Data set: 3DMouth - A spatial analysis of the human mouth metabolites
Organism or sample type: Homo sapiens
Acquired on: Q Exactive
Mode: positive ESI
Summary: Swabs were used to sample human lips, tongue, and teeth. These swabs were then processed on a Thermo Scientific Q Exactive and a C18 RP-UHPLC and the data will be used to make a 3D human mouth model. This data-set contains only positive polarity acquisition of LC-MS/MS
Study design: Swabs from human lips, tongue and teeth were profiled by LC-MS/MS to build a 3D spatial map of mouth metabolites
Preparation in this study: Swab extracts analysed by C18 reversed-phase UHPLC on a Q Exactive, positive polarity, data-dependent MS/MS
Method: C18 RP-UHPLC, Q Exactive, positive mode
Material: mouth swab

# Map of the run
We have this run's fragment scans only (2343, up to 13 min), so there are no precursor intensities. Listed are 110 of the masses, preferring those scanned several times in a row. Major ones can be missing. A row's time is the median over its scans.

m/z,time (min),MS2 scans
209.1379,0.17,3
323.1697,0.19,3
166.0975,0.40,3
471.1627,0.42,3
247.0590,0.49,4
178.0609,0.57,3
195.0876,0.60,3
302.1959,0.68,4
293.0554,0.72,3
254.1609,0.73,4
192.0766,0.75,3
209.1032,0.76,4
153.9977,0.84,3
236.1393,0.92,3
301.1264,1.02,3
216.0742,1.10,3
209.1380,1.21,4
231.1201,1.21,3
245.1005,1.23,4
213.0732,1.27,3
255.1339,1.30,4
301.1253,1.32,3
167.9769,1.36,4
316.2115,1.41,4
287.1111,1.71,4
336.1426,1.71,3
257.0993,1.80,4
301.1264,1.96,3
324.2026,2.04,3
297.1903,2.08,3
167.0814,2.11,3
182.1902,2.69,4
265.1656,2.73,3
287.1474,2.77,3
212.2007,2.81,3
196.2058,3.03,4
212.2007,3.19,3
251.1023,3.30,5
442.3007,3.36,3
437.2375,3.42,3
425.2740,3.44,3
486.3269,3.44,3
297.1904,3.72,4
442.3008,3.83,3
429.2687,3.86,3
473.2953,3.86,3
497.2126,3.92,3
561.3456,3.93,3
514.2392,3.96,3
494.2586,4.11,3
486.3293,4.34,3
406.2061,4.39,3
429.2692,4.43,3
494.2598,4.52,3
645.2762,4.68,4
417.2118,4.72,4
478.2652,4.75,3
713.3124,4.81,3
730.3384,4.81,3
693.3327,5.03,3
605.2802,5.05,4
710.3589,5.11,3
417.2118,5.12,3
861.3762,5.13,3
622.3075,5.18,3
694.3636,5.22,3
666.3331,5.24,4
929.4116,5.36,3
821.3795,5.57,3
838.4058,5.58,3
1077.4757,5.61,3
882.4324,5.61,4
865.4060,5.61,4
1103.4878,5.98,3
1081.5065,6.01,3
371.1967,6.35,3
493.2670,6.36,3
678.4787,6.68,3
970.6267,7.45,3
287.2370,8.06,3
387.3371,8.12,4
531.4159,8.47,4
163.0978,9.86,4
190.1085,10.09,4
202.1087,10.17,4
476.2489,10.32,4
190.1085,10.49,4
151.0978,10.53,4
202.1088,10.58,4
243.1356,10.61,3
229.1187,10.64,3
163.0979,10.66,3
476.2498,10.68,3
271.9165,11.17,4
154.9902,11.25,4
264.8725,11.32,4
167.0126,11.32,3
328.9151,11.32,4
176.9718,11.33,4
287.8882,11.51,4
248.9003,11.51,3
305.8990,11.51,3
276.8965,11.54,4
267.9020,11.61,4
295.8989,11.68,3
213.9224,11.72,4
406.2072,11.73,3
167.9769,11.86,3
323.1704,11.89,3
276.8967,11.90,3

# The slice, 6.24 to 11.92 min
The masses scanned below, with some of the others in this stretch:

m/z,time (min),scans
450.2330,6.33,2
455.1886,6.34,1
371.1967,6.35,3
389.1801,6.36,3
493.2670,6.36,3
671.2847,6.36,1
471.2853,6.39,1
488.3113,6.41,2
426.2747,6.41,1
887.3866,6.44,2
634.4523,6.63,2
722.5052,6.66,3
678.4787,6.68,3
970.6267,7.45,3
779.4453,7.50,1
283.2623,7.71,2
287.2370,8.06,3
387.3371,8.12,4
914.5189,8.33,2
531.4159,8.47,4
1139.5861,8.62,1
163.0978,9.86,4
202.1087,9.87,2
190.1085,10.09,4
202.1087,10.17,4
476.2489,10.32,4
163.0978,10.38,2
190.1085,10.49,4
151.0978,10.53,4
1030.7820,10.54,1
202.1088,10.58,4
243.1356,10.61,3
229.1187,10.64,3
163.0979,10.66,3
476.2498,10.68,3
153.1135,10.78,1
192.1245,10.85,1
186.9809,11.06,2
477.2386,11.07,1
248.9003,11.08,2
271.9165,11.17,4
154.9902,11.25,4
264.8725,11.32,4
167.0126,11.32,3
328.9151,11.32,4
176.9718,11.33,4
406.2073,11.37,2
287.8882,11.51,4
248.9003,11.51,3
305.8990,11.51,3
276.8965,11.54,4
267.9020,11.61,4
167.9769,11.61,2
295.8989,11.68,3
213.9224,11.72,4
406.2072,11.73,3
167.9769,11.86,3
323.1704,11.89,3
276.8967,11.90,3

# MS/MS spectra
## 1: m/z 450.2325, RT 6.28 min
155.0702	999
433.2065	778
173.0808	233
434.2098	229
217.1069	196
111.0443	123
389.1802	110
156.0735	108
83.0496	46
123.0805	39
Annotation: Neutral losses: NH3 to 433.2065. [M+NH4]+ of C20H32O10, probably 1,4,7,14,17,20-hexaoxacyclohexacosane-8,13,21,26-tetrone, O=C1CCCCC(=O)OCCOCCOC(=O)CCCCC(=O)OCCOCCO1. Likely class: Carboxylic acids and derivatives.
Ranked candidates for C20H32O10 [M+NH4]+:
1,4,7,14,17,20-hexaoxacyclohexacosane-8,13,21,26-tetrone, O=C1CCCCC(=O)OCCOCCOC(=O)CCCCC(=O)OCCOCCO1 (0.74)
something else (0.26)

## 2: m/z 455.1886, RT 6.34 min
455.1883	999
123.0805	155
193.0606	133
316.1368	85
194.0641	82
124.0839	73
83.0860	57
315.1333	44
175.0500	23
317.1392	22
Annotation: The ion is C20H32NaO10+. This ion alone may not settle the call.

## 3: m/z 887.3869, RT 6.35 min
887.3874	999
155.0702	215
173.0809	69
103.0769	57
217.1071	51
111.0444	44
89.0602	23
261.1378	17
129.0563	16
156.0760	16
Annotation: C40H64NaO20+; most likely C40H64O20 as [M+Na]+. No structure assigned. This ion alone may not settle the call.

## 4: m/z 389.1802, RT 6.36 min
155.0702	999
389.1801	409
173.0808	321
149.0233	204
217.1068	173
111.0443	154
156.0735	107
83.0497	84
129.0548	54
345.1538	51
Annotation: Tentatively 1,4,7,14,17-pentaoxacyclotricosane-8,13,18,23-tetrone, O=C1CCCCC(=O)OCCOC(=O)CCCCC(=O)OCCOCCO1 (C18H28O9, [M+H]+).
Ranked candidates for C18H28O9 [M+H]+:
1,4,7,14,17-pentaoxacyclotricosane-8,13,18,23-tetrone, O=C1CCCCC(=O)OCCOC(=O)CCCCC(=O)OCCOCCO1 (0.65)
something else (0.35)

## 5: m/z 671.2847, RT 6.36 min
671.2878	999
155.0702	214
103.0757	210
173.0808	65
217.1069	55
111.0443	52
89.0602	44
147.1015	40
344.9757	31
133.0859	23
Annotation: C30H48NaO15+; most likely C30H48O15 as [M+Na]+. No structure assigned. This ion alone may not settle the call.

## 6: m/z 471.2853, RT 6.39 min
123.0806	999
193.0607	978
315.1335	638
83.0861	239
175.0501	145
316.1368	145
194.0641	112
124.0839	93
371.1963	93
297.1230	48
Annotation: Ion formula probably C27H39N2O5+.

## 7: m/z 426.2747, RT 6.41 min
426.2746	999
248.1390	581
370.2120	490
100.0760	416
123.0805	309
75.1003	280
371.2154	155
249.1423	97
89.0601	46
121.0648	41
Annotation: Neutral losses: C4H8 to 370.2120. Ion formula probably C25H36N3O3+.

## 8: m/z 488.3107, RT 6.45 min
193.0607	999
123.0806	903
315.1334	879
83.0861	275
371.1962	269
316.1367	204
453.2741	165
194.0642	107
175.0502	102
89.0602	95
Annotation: Neutral losses: H2O + NH3 to 453.2741. C27H42N3O5+; most likely C27H38N2O5 as [M+NH4]+. No structure assigned.

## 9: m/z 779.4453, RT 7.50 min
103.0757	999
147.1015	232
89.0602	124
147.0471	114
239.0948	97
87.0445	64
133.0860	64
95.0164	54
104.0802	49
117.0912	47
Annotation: By mass alone: 89.0602 C4H9O2+, 87.0445 C4H7O2+. Formula: undetermined. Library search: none.

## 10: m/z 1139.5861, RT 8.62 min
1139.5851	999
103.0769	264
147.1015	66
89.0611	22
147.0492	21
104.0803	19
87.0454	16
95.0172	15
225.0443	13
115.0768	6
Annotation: By mass alone: 103.0769 C5H11O2+, 89.0611 C4H9O2+, 87.0454 C4H7O2+. Formula: undetermined. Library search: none.

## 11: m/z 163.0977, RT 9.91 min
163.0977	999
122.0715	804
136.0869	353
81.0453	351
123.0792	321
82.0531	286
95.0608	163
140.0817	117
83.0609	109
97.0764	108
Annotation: The ion is C8H11N4+.

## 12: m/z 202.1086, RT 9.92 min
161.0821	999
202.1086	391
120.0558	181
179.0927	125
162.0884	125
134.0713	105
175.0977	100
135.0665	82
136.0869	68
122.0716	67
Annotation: The ion is C10H12N5+.

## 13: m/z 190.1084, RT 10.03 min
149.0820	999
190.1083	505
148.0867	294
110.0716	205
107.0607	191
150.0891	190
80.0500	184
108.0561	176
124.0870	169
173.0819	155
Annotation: The ion is C9H12N5+.

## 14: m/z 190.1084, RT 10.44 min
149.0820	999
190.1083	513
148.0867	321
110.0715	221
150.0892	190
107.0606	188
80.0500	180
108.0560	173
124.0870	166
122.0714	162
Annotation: The ion is C9H12N5+.

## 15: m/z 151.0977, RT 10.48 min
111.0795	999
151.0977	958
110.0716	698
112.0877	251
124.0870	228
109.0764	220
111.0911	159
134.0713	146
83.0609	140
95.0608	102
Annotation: The ion is C7H11N4+.

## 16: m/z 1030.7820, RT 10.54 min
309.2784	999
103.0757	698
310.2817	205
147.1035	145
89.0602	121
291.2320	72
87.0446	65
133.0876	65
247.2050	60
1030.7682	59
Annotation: By mass alone: 89.0602 C4H9O2+, 87.0446 C4H7O2+. Formula: undetermined. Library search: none.

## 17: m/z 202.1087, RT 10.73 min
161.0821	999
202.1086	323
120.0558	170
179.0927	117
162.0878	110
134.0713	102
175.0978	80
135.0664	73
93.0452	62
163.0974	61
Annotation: The ion is C10H12N5+.

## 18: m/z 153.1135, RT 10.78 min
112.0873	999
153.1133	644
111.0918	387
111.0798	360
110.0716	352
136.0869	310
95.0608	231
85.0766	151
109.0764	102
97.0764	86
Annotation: The ion is C7H13N4+.

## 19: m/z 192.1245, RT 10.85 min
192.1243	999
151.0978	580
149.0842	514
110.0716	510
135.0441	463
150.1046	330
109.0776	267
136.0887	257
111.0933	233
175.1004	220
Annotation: The ion is C9H14N5+.

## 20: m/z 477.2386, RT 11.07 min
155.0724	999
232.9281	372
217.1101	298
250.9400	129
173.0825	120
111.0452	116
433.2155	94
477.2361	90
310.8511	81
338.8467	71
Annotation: Ion formula probably C28H33N2O5+.

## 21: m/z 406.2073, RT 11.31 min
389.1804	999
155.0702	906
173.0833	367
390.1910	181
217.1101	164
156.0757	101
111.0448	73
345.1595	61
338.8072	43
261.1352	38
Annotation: The ion is C18H32NO9+. Likely class: Carboxylic acids and derivatives.

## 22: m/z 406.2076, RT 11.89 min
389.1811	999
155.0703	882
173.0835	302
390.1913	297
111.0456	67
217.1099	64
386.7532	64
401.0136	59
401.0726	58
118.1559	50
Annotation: The ion is C18H32NO9+. Likely class: Carboxylic acids and derivatives.

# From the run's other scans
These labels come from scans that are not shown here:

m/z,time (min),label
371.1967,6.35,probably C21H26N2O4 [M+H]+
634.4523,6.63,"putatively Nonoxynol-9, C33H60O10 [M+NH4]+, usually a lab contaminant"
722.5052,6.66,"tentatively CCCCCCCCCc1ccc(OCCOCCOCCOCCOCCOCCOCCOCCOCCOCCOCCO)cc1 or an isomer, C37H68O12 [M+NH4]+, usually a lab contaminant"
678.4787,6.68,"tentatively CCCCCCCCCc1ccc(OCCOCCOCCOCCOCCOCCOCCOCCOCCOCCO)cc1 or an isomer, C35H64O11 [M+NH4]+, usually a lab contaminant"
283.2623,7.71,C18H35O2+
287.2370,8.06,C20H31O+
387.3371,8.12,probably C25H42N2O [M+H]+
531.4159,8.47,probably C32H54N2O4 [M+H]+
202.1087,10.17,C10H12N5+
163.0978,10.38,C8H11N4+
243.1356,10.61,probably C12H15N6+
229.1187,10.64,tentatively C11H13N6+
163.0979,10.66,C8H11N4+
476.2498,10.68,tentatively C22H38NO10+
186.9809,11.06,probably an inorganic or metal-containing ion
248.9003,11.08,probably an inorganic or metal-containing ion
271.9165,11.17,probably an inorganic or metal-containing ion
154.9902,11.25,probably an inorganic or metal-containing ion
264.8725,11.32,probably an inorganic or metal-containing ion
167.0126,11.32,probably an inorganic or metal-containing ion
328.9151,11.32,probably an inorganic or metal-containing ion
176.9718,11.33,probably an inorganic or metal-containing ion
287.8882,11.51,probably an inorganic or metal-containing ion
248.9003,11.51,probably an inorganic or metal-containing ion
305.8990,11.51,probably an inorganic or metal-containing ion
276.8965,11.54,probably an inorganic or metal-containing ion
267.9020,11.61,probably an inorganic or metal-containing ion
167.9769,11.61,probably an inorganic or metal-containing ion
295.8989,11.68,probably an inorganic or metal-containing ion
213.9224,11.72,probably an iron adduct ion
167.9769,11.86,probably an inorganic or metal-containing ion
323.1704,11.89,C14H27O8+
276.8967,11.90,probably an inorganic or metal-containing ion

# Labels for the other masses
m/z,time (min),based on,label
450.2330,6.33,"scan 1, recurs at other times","likely 1,4,7,14,17,20-hexaoxacyclohexacosane-8,13,21,26-tetrone, C20H32O10 [M+NH4]+, usually a lab contaminant (perhaps background, or a peak's tail)"
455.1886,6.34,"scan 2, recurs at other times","probably C20H32NaO10+ (perhaps background, or a peak's tail)"
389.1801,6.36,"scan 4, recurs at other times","tentatively 1,4,7,14,17-pentaoxacyclotricosane-8,13,18,23-tetrone, C18H28O9 [M+H]+, usually a lab contaminant (perhaps background, or a peak's tail)"
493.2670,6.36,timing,probably [M+Na]+ of the molecule that gives 488.3113 (C27H38N2O5)
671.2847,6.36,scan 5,probably C30H48O15 [M+Na]+
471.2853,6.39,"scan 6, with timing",probably [M+H]+ of the molecule that gives 488.3113 (C27H38N2O5)
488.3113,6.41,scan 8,probably C27H38N2O5 [M+NH4]+
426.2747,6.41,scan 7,tentatively C25H36N3O3+
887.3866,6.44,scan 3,probably C40H64O20 [M+Na]+
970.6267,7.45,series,"probably an ethoxylated polymer, one of a series with steps of C2H4O"
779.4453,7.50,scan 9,unknown
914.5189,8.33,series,"probably an ethoxylated polymer, one of a series with steps of C2H4O"
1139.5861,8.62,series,"probably an ethoxylated polymer, one of a series with steps of C2H4O"
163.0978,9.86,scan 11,C8H11N4+
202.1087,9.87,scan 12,C10H12N5+
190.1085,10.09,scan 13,C9H12N5+
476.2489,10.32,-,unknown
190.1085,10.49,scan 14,C9H12N5+
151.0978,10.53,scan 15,C7H11N4+
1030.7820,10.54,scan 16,unknown
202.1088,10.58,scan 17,C10H12N5+
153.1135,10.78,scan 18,C7H13N4+
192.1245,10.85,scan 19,C9H14N5+
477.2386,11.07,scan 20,tentatively C28H33N2O5+
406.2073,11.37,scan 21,C18H32NO9+
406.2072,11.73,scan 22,C18H32NO9+

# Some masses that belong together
- At 6.41 min, 3 masses probably come from one molecule, C27H38N2O5: 488.3113 [M+NH4]+, 471.2853 [M+H]+ and 493.2670 [M+Na]+.